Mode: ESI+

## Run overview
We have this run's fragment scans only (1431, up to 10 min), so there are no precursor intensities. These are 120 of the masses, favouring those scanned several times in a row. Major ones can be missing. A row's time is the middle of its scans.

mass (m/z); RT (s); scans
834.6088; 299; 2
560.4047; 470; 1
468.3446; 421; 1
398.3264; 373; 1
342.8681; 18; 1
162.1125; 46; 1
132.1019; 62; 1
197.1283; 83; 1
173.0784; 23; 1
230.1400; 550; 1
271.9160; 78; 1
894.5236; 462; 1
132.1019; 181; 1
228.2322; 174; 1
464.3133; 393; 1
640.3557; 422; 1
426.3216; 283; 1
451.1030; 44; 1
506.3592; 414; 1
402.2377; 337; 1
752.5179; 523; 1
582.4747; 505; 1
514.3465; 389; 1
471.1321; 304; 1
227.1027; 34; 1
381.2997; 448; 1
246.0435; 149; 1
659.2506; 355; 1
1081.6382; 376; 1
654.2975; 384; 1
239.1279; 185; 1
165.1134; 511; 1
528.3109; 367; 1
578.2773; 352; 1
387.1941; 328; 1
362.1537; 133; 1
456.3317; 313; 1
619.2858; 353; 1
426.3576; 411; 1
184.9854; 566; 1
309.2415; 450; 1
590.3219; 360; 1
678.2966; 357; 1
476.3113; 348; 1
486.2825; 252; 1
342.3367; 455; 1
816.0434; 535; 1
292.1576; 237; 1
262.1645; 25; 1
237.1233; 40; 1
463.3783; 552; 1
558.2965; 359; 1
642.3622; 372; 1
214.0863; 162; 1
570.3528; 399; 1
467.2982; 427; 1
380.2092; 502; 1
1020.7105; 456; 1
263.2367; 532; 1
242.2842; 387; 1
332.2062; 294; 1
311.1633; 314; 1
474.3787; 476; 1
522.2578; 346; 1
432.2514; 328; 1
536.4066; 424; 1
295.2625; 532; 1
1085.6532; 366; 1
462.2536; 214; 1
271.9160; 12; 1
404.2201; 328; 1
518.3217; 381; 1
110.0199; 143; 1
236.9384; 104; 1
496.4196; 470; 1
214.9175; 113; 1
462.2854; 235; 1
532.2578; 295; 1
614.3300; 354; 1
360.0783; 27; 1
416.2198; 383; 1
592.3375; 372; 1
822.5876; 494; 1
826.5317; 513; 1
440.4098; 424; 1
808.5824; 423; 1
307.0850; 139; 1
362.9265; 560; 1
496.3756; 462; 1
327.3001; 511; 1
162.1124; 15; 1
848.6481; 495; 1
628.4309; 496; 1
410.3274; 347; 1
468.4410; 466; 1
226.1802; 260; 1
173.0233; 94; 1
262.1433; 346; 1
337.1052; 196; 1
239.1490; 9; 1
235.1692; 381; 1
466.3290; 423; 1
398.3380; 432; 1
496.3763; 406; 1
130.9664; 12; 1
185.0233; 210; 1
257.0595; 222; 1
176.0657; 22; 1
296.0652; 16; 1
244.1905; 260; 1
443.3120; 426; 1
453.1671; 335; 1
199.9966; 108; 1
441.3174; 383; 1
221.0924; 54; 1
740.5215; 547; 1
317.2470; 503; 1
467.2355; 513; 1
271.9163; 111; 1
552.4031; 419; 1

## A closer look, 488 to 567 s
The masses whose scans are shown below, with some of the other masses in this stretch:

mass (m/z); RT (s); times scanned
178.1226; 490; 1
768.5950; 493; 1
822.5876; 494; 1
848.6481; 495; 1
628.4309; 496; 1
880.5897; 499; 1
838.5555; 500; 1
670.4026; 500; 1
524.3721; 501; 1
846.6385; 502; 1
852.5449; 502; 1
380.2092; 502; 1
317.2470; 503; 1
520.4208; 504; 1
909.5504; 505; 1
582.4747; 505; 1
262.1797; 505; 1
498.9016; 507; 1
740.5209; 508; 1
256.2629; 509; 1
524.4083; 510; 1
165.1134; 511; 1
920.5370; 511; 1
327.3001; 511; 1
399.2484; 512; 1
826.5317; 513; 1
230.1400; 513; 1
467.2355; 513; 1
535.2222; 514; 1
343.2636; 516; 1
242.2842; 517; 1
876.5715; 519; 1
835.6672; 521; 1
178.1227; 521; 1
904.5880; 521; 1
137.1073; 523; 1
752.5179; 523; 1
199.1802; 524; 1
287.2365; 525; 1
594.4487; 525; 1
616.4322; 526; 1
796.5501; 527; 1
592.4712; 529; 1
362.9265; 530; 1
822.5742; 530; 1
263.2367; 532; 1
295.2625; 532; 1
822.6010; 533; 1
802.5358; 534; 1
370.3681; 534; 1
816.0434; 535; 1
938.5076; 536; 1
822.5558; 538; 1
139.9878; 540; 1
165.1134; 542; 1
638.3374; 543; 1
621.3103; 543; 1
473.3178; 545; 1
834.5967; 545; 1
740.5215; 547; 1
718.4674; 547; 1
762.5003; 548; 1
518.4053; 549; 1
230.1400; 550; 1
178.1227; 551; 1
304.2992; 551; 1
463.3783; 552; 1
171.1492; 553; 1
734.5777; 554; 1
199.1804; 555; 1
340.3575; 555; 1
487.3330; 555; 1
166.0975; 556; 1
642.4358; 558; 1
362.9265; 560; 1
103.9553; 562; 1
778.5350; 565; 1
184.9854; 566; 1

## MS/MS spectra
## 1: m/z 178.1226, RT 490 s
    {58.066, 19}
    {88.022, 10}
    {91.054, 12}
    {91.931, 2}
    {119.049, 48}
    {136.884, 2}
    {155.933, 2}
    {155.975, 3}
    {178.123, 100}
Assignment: Ion formula C11H16NO+; adduct and structure open.
Fragment ions: 58.066 C3H8N+ (C8H8O lost); 91.054 C7H7+ (C4H9NO lost); 119.049 C8H7O+ (C3H9N lost); 178.123 C11H16NO+ precursor
Ranked candidates for C11H16NO [M]+: (3-formylphenyl)methyl-trimethylazanium, C[N+](C)(C)Cc1cccc(C=O)c1, p=0.34; (2-formylphenyl)methyl-trimethylazanium, C[N+](C)(C)Cc1ccccc1C=O, p=0.27; trimethyl(phenacyl)azanium, C[N+](C)(C)CC(=O)c1ccccc1, p=0.16; (4-formylphenyl)methyl-trimethylazanium, C[N+](C)(C)Cc1ccc(C=O)cc1, p=0.04; other, p=0.19

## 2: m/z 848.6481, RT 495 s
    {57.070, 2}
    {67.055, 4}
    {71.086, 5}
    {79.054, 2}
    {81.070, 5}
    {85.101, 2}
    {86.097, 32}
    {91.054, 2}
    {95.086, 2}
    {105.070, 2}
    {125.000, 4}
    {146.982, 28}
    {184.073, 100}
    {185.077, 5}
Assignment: Ion C50H91NO7P+, likely [M+H]+ of C50H90NO7P; structure open.
Fragment ions: 67.055 C5H7+; 71.086 C5H11+; 81.070 C6H9+; 86.097 C5H12N+; 184.073 C5H15NO4P+

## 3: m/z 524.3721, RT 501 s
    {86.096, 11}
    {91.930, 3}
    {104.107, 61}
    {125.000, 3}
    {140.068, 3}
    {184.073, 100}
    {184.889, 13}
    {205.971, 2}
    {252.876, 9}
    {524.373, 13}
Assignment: Lipid: LPC 18:0 (C26H54NO7P, [M+H]+). The spectrum gives chain length, not branching or attachment site.
Fragment ions: 86.096 C5H12N+; 104.107 C5H14NO+; 184.073 C5H15NO4P+; 524.373 C26H55NO7P+ precursor

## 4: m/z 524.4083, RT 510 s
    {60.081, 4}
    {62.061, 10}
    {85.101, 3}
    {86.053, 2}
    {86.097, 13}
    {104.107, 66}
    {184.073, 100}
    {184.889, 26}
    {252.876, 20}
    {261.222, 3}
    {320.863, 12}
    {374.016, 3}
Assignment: Ion C27H59NO6P+, likely [M+H]+ of C27H58NO6P; structure open. Likely class: Glycerophospholipids.
Fragment ions: 62.061 C2H8NO+; 86.097 C5H12N+; 104.107 C5H14NO+; 184.073 C5H15NO4P+

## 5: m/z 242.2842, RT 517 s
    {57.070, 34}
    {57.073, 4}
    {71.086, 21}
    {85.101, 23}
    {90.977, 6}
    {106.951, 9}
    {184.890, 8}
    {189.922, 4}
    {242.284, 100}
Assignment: Ion formula C16H36N+; adduct and structure open. Likely class: Organonitrogen compounds.
Fragment ions: 57.070 C4H9+ (C12H27N lost); 71.086 C5H11+ (C11H25N lost); 85.101 C6H13+ (C10H23N lost); 242.284 C16H36N+ precursor

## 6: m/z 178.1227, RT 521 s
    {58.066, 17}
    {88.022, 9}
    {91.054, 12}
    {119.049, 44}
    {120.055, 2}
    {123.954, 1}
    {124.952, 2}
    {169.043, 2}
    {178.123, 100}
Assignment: Ion formula C11H16NO+; adduct and structure open. Likely class: Benzene and substituted derivatives.
Fragment ions: 58.066 C3H8N+ (C8H8O lost); 91.054 C7H7+ (C4H9NO lost); 119.049 C8H7O+ (C3H9N lost); 178.123 C11H16NO+ precursor
Ranked candidates for C11H16NO [M]+: (3-formylphenyl)methyl-trimethylazanium, C[N+](C)(C)Cc1cccc(C=O)c1, p=0.34; (2-formylphenyl)methyl-trimethylazanium, C[N+](C)(C)Cc1ccccc1C=O, p=0.27; trimethyl(phenacyl)azanium, C[N+](C)(C)CC(=O)c1ccccc1, p=0.16; (4-formylphenyl)methyl-trimethylazanium, C[N+](C)(C)Cc1ccc(C=O)cc1, p=0.04; other, p=0.19

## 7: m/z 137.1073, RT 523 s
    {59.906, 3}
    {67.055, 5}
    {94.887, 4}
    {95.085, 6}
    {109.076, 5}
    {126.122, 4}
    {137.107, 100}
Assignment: Ion C8H13N2+, likely [M+H]+ of C8H12N2; structure open.
Fragment ions: 67.055 C5H7+ (C3H6N2 lost); 95.085 C7H11+ (CH2N2 lost); 109.076 C6H9N2+ (C2H4 lost); 137.107 C8H13N2+ precursor
Ranked candidates for C8H12N2 [M+H]+: 2-ethyl-3,5-dimethylpyrazine, CCc1ncc(C)nc1C, p=0.29; 1,5-dimethyl-3-azabicyclo[3.1.0]hexane-3-carbonitrile, CC12CN(C#N)CC1(C)C2, p=0.07; 8-azabicyclo[3.2.1]octane-8-carbonitrile, N#CN1C2CCCC1CC2, p=0.05; other, p=0.59

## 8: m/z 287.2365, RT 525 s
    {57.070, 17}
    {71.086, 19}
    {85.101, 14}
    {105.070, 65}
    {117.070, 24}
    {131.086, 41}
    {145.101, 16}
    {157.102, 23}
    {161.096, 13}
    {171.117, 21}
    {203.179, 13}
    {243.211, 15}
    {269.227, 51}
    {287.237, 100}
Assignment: Ion formula C20H31O+; adduct and structure open.
Fragment ions: 57.070 C4H9+; 71.086 C5H11+; 85.101 C6H13+; 105.070 C8H9+ (C12H22O lost); 117.070 C9H9+ (C11H22O lost); 131.086 C10H11+ (C10H20O lost); 145.101 C11H13+ (C9H18O lost); 157.102 C12H13+ (C8H18O lost); 161.096 C11H13O+ (C9H18 lost); 171.117 C13H15+ (C7H16O lost); 203.179 C15H23+ (C5H8O lost); 243.211 C18H27+ (C2H4O lost); 269.227 C20H29+ (H2O lost); 287.237 C20H31O+ precursor

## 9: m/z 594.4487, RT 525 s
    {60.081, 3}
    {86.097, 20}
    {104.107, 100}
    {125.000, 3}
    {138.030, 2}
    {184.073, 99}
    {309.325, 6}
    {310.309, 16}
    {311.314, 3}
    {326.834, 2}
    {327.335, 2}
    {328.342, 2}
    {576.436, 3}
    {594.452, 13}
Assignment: lysophosphatidylcholine; LPC 23:0; C31H64NO7P; [M+H]+.
Fragment ions: 86.097 C5H12N+; 104.107 C5H14NO+; 184.073 C5H15NO4P+; 310.309 C20H40NO+; 594.452 C31H65NO7P+ precursor

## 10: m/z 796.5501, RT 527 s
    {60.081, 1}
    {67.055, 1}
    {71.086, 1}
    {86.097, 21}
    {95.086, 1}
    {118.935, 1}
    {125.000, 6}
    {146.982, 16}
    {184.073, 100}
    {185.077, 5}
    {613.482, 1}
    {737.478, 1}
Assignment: Ion C44H79NO9P+, likely [M+H]+ of C44H78NO9P; structure open. Likely class: Glycerophospholipids.
Fragment ions: 86.097 C5H12N+; 125.000 C2H6O4P+; 184.073 C5H15NO4P+

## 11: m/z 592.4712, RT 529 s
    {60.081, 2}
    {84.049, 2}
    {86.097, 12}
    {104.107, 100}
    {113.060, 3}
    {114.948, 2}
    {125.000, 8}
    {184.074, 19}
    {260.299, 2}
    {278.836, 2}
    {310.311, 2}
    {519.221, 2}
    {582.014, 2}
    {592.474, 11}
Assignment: Lipid LPC O-24:1 (C32H66NO6P, [M+H]+); chains and positions are not fixed.
Fragment ions: 86.097 C5H12N+; 104.107 C5H14NO+; 125.000 C2H6O4P+; 184.074 C5H15NO4P+; 592.474 C32H67NO6P+ precursor

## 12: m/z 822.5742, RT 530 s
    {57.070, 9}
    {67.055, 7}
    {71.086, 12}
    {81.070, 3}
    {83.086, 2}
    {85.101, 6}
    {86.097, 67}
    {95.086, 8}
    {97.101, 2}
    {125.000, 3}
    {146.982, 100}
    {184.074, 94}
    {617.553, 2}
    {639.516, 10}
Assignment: Best ion formula, uncertain: C48H82NNaO6P+. This ion alone may not settle the call.
Fragment ions: 57.070 C4H9+; 67.055 C5H7+; 71.086 C5H11+; 85.101 C6H13+; 86.097 C5H12N+; 95.086 C7H11+; 146.982 C2H5NaO4P+

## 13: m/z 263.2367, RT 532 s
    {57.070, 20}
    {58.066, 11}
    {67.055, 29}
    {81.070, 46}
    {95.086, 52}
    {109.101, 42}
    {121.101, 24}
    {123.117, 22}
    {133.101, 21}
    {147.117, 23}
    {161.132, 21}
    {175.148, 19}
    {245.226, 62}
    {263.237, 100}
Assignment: Ion formula C18H31O+; adduct and structure open. Likely class: Fatty Acyls.
Fragment ions: 57.070 C4H9+; 67.055 C5H7+ (C13H24O lost); 81.070 C6H9+ (C12H22O lost); 95.086 C7H11+ (C11H20O lost); 109.101 C8H13+ (C10H18O lost); 121.101 C9H13+ (C9H18O lost); 123.117 C9H15+ (C9H16O lost); 133.101 C10H13+ (C8H18O lost); 147.117 C11H15+ (C7H16O lost); 161.132 C12H17+ (C6H14O lost); 175.148 C13H19+ (C5H12O lost); 245.226 C18H29+ (H2O lost); 263.237 C18H31O+ precursor

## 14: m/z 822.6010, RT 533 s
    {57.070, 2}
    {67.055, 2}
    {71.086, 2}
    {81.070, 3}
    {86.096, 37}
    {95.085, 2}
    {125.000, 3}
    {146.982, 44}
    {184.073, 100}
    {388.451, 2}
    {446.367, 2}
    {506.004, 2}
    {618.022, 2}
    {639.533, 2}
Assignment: Best ion formula, uncertain: C47H85NO8P+.
Fragment ions: 86.096 C5H12N+; 184.073 C5H15NO4P+

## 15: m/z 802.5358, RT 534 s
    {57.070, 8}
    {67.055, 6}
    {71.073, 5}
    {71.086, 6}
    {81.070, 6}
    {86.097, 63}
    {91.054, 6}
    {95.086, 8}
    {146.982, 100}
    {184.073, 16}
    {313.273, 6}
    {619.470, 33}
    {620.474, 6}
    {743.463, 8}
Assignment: Ion formula C44H78NNaO8P+; adduct and structure open.
Fragment ions: 57.070 C4H9+; 67.055 C5H7+; 71.086 C5H11+; 81.070 C6H9+; 86.097 C5H12N+; 91.054 C7H7+; 95.086 C7H11+; 146.982 C2H5NaO4P+; 313.273 C19H37O3+; 743.463 C41H69NaO8P+ (C3H9N lost)

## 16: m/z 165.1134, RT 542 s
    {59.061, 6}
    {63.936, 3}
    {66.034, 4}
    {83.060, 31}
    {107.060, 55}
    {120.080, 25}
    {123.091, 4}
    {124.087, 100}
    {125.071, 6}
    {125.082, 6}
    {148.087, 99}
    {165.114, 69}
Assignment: Ion formula C8H13N4+; adduct and structure open.
Fragment ions: 59.061 C2H7N2+ (C6H6N2 lost); 83.060 C4H7N2+ (C4H6N2 lost); 107.060 C6H7N2+ (C2H6N2 lost); 123.091 C7H11N2+ (CH2N2 lost); 124.087 C6H10N3+ (C2H3N lost); 125.082 C5H9N4+ (C3H4 lost); 148.087 C8H10N3+ (NH3 lost); 165.114 C8H13N4+ precursor

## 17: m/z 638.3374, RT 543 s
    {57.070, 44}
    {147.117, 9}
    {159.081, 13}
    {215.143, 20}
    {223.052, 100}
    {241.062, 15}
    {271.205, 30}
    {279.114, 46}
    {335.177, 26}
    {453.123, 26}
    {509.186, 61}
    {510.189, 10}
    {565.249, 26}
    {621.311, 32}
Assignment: Tentatively CC(C)(C)c1ccc(OP2OCC3(CO2)COP(=O)(Oc2ccc(C(C)(C)C)cc2C(C)(C)C)OC3)c(C(C)(C)C)c1 (C33H50O7P2, [M+NH4]+).
Fragment ions: 57.070 C4H9+; 147.117 C11H15+; 159.081 C11H11O+; 215.143 C15H19O+; 223.052 C11H12O3P+; 241.062 C11H14O4P+; 271.205 C19H27O+; 279.114 C15H20O3P+; 335.177 C19H28O3P+; 453.123 C21H27O7P2+ (C12H27N lost); 509.186 C25H35O7P2+ (C8H19N lost); 565.249 C29H43O7P2+ (C4H11N lost); 621.311 C33H51O7P2+ (NH3 lost)
Ranked candidates for C33H50O7P2 [M+NH4]+: CC(C)(C)c1ccc(OP2OCC3(CO2)COP(=O)(Oc2ccc(C(C)(C)C)cc2C(C)(C)C)OC3)c(C(C)(C)C)c1, p=0.55; other, p=0.45

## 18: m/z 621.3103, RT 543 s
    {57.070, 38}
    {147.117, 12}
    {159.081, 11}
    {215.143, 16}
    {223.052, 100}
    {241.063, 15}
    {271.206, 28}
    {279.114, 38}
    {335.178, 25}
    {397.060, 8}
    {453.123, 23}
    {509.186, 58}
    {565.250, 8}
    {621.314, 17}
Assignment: Appears at about the same time as scan 17, and the two masses fit one molecule, C33H50O7P2, as [M+NH4]+ there and [M+H]+ here. That would make the ion C33H51O7P2+.
Fragment ions: 57.070 C4H9+; 147.117 C11H15+; 159.081 C11H11O+; 215.143 C15H19O+; 223.052 C11H12O3P+; 241.063 C11H14O4P+; 271.206 C19H27O+; 279.114 C15H20O3P+; 335.178 C19H28O3P+; 397.060 C17H19O7P2+; 453.123 C21H27O7P2+ (C12H24 lost); 509.186 C25H35O7P2+ (C8H16 lost); 565.250 C29H43O7P2+ (C4H8 lost); 621.314 C33H51O7P2+ precursor

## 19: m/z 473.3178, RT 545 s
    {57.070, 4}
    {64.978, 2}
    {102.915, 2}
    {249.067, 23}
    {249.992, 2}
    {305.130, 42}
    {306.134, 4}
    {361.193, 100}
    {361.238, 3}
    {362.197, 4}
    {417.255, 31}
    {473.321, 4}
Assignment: Ion C29H46O3P+, likely [M+H]+ of C29H45O3P; structure open. Likely class: Benzene and substituted derivatives.
Fragment ions: 249.067 C13H14O3P+; 305.130 C17H22O3P+ (C12H24 lost); 361.193 C21H30O3P+ (C8H16 lost); 417.255 C25H38O3P+ (C4H8 lost); 473.321 C29H46O3P+ precursor
Ranked candidates for C29H45O3P [M+H]+: CC(C)(C)c1ccc(OP(C)(=O)Oc2ccc(C(C)(C)C)cc2C(C)(C)C)c(C(C)(C)C)c1, p=0.25; bis(2,4-ditert-butylphenyl) methyl phosphite, COP(Oc1ccc(C(C)(C)C)cc1C(C)(C)C)Oc1ccc(C(C)(C)C)cc1C(C)(C)C, p=0.14; Cc1cc(C(C)(C)C)c(OP(O)Oc2ccc(C(C)(C)C)cc2C(C)(C)C)c(C(C)(C)C)c1, p=0.11; other, p=0.50

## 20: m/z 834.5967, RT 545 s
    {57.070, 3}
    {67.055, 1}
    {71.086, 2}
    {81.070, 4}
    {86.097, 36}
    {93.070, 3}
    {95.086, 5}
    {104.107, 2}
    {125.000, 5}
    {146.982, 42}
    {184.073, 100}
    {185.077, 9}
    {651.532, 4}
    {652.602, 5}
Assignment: Lipid PC 40:6 (C48H84NO8P, [M+H]+); chains and positions are not fixed.
Fragment ions: 81.070 C6H9+; 86.097 C5H12N+; 95.086 C7H11+; 125.000 C2H6O4P+; 184.073 C5H15NO4P+; 652.602 C44H78NO2+ (C4H7O6P lost)

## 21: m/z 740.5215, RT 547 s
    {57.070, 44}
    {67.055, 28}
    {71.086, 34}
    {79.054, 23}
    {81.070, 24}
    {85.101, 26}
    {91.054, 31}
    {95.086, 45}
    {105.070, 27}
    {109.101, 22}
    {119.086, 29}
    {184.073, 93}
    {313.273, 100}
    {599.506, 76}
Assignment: Ion formula C41H75NO8P+; adduct and structure open.
Fragment ions: 57.070 C4H9+; 67.055 C5H7+; 71.086 C5H11+; 79.054 C6H7+; 81.070 C6H9+; 85.101 C6H13+; 91.054 C7H7+; 95.086 C7H11+; 105.070 C8H9+; 109.101 C8H13+; 119.086 C9H11+; 184.073 C5H15NO4P+; 313.273 C19H37O3+; 599.506 C39H67O4+ (C2H8NO4P lost)

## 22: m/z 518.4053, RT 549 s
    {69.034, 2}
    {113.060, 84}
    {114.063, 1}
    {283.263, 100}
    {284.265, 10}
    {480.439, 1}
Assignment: Ion C28H56NO7+, likely [M+NH4]+ of C28H52O7; structure open.
Fragment ions: 113.060 C6H9O2+; 283.263 C18H35O2+
Ranked candidates for C28H52O7 [M+NH4]+: C=C(C)C(=O)OCCOCCOCCOCCOC(=O)CCCCCCCCCCCCCCC, p=0.49; other, p=0.51

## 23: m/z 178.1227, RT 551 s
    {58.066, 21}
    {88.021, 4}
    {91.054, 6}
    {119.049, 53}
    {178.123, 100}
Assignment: Ion formula C11H16NO+; adduct and structure open. Likely class: Benzene and substituted derivatives.
Fragment ions: 58.066 C3H8N+ (C8H8O lost); 91.054 C7H7+ (C4H9NO lost); 119.049 C8H7O+ (C3H9N lost); 178.123 C11H16NO+ precursor
Ranked candidates for C11H16NO [M]+: (3-formylphenyl)methyl-trimethylazanium, C[N+](C)(C)Cc1cccc(C=O)c1, p=0.34; (2-formylphenyl)methyl-trimethylazanium, C[N+](C)(C)Cc1ccccc1C=O, p=0.27; trimethyl(phenacyl)azanium, C[N+](C)(C)CC(=O)c1ccccc1, p=0.16; (4-formylphenyl)methyl-trimethylazanium, C[N+](C)(C)Cc1ccc(C=O)cc1, p=0.04; other, p=0.19

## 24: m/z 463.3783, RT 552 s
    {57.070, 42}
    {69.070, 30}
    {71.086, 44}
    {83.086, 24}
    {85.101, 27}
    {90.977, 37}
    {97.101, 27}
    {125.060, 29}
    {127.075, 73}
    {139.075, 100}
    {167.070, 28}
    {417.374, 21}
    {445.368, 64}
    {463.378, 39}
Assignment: Ion formula C29H51O4+; adduct and structure open.
Fragment ions: 57.070 C4H9+; 69.070 C5H9+; 71.086 C5H11+; 83.086 C6H11+; 85.101 C6H13+; 97.101 C7H13+; 125.060 C7H9O2+; 127.075 C7H11O2+; 139.075 C8H11O2+; 167.070 C9H11O3+; 417.374 C28H49O2+ (CH2O2 lost); 445.368 C29H49O3+ (H2O lost); 463.378 C29H51O4+ precursor

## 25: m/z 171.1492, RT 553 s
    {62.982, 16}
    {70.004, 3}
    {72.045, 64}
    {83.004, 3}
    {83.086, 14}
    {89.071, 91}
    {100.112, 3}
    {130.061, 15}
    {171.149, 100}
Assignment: Ion C9H19N2O+, likely [M+H]+ of C9H18N2O; structure open.
Fragment ions: 72.045 C3H6NO+ (C6H13N lost); 83.086 C6H11+ (C3H8N2O lost); 89.071 C3H9N2O+ (C6H10 lost); 171.149 C9H19N2O+ precursor

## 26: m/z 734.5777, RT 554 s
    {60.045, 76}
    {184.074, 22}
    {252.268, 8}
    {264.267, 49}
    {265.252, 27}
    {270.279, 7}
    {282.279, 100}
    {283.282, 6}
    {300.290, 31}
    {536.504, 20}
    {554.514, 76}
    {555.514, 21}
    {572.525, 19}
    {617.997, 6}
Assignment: Ion C40H80NO10+, likely [M+H]+ of C40H79NO10; structure open.
Fragment ions: 60.045 C2H6NO+; 252.268 C17H34N+; 265.252 C18H33O+; 270.279 C17H36NO+; 282.279 C18H36NO+; 300.290 C18H38NO2+; 536.504 C34H66NO3+ (C6H14O7 lost); 554.514 C34H68NO4+ (C6H12O6 lost); 555.514 C38H67O2+; 572.525 C34H70NO5+ (C6H10O5 lost)

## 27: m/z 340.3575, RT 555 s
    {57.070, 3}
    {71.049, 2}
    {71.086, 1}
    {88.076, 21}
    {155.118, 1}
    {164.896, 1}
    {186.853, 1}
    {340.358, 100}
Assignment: Ion C22H46NO+, likely [M+H]+ of C22H45NO; structure open.
Fragment ions: 57.070 C4H9+; 71.049 C4H7O+; 71.086 C5H11+; 88.076 C4H10NO+; 340.358 C22H46NO+ precursor
Ranked candidates for C22H45NO [M+H]+: N-octadecylbutanamide, CCCCCCCCCCCCCCCCCCNC(=O)CCC, p=0.47; 2-methyl-N-octadecylpropanamide, CCCCCCCCCCCCCCCCCCNC(=O)C(C)C, p=0.04; other, p=0.49

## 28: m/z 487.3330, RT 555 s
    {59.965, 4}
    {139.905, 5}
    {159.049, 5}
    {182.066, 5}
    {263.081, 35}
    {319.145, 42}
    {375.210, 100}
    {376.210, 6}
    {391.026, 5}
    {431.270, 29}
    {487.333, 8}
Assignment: Ion C30H48O3P+, likely [M+H]+ of C30H47O3P; structure open. Likely class: Benzene and substituted derivatives.
Fragment ions: 319.145 C18H24O3P+ (C12H24 lost); 375.210 C22H32O3P+ (C8H16 lost); 431.270 C26H40O3P+ (C4H8 lost); 487.333 C30H48O3P+ precursor
Ranked candidates for C30H47O3P [M+H]+: CCP(=O)(Oc1ccc(C(C)(C)C)cc1C(C)(C)C)Oc1ccc(C(C)(C)C)cc1C(C)(C)C (in silico), p=0.08; bis(2,4-ditert-butyl-6-methylphenyl) hydrogen phosphite, Cc1cc(C(C)(C)C)cc(C(C)(C)C)c1OP(O)Oc1c(C)cc(C(C)(C)C)cc1C(C)(C)C, p=0.06; bis(2,4-ditert-butylphenyl) ethyl phosphite, CCOP(Oc1ccc(C(C)(C)C)cc1C(C)(C)C)Oc1ccc(C(C)(C)C)cc1C(C)(C)C, p=0.04; bis(2,6-ditert-butyl-4-methylphenyl) hydrogen phosphite, Cc1cc(C(C)(C)C)c(OP(O)Oc2c(C(C)(C)C)cc(C)cc2C(C)(C)C)c(C(C)(C)C)c1, p=0.04; other, p=0.78

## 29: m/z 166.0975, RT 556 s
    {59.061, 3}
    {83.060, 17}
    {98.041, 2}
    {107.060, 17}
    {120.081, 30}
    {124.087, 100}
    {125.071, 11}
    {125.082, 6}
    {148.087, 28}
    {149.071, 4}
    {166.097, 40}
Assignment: Ion C8H12N3O+, likely [M+H]+ of C8H11N3O; structure open.
Fragment ions: 83.060 C4H7N2+ (C4H5NO lost); 107.060 C6H7N2+ (C2H5NO lost); 124.087 C6H10N3+ (C2H2O lost); 125.071 C6H9N2O+ (C2H3N lost); 148.087 C8H10N3+ (H2O lost); 149.071 C8H9N2O+ (NH3 lost); 166.097 C8H12N3O+ precursor

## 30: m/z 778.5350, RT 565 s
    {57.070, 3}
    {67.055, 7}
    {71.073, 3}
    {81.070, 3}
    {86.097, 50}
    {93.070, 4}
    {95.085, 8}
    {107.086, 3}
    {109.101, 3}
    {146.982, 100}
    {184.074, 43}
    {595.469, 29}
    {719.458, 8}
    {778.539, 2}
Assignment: Ion C42H78NNaO8P+, likely [M+Na]+ of C42H78NO8P; structure open. Likely class: Glycerophospholipids.
Fragment ions: 67.055 C5H7+; 86.097 C5H12N+; 95.085 C7H11+; 146.982 C2H5NaO4P+; 778.539 C42H78NNaO8P+ precursor

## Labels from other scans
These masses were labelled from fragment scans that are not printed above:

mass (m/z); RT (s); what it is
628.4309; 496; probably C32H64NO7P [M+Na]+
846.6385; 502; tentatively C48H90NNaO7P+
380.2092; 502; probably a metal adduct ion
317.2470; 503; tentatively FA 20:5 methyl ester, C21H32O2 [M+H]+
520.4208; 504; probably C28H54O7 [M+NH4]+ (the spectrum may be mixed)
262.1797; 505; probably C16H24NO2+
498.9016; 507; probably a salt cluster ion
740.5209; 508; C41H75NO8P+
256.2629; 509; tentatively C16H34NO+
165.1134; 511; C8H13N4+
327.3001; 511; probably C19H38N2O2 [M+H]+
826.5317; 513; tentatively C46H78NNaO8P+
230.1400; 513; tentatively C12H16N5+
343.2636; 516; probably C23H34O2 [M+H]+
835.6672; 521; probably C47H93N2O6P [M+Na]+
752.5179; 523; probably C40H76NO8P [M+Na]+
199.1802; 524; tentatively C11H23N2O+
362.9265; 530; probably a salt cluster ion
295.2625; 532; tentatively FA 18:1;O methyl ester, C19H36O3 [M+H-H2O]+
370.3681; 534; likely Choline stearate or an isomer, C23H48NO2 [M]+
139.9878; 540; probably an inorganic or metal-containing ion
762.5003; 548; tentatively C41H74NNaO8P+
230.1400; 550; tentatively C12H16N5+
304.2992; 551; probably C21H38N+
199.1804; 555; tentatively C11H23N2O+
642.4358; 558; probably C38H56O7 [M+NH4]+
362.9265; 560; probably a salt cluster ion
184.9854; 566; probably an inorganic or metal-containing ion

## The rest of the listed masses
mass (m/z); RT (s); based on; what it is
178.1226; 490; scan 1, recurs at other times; C11H16NO+ (perhaps background, or a peak's tail)
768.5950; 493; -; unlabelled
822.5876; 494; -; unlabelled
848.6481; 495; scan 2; probably C50H90NO7P [M+H]+
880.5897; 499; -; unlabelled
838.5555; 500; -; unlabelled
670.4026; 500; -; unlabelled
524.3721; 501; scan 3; LPC 18:0, C26H54NO7P [M+H]+
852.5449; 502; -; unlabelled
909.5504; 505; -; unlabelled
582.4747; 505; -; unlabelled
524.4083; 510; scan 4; probably C27H58NO6P [M+H]+
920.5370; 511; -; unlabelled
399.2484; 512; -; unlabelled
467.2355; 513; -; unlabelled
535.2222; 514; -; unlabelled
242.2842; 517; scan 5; C16H36N+
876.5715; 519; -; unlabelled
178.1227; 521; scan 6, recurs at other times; C11H16NO+ (perhaps background, or a peak's tail)
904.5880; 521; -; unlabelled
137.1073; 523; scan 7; probably C8H12N2 [M+H]+
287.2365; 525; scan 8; C20H31O+
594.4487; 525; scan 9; LPC 23:0, C31H64NO7P [M+H]+
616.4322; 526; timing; probably [M+Na]+ of the molecule that gives 594.4487 (LPC 23:0)
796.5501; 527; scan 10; probably C44H78NO9P [M+H]+
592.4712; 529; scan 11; LPC O-24:1, C32H66NO6P [M+H]+
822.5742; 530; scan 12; tentatively C48H82NNaO6P+
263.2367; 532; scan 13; C18H31O+
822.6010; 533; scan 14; tentatively C47H85NO8P+
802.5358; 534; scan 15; C44H78NNaO8P+
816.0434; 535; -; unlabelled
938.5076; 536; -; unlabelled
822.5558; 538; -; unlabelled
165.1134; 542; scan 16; C8H13N4+
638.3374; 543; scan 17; tentatively CC(C)(C)c1ccc(OP2OCC3(CO2)COP(=O)(Oc2ccc(C(C)(C)C)cc2C(C)(C)C)OC3)c(C(C)(C)C)c1, C33H50O7P2 [M+NH4]+, usually a lab contaminant
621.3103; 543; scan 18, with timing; probably [M+H]+ of the molecule that gives 638.3374 (C33H50O7P2), usually a lab contaminant
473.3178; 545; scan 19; probably C29H45O3P [M+H]+
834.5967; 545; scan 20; PC 40:6, C48H84NO8P [M+H]+
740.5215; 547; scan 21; C41H75NO8P+
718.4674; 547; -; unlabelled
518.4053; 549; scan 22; probably C28H52O7 [M+NH4]+
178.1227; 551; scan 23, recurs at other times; C11H16NO+ (perhaps background, or a peak's tail)
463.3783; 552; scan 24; C29H51O4+
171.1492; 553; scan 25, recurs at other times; probably C9H18N2O [M+H]+ (perhaps background, or a peak's tail)
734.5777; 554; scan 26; probably C40H79NO10 [M+H]+
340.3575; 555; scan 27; probably C22H45NO [M+H]+
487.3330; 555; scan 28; probably C30H47O3P [M+H]+
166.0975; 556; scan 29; probably C8H11N3O [M+H]+
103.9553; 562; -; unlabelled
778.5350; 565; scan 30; probably C42H78NO8P [M+Na]+

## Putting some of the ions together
- At 525 s, 2 masses probably come from one molecule, LPC 23:0 (C31H64NO7P): 594.4487 [M+H]+ and 616.4322 [M+Na]+.
- At 543 s, 2 masses probably come from one molecule, tentatively CC(C)(C)c1ccc(OP2OCC3(CO2)COP(=O)(Oc2ccc(C(C)(C)C)cc2C(C)(C)C)OC3)c(C(C)(C)C)c1 (C33H50O7P2), usually a lab contaminant: 638.3374 [M+NH4]+ and 621.3103 [M+H]+.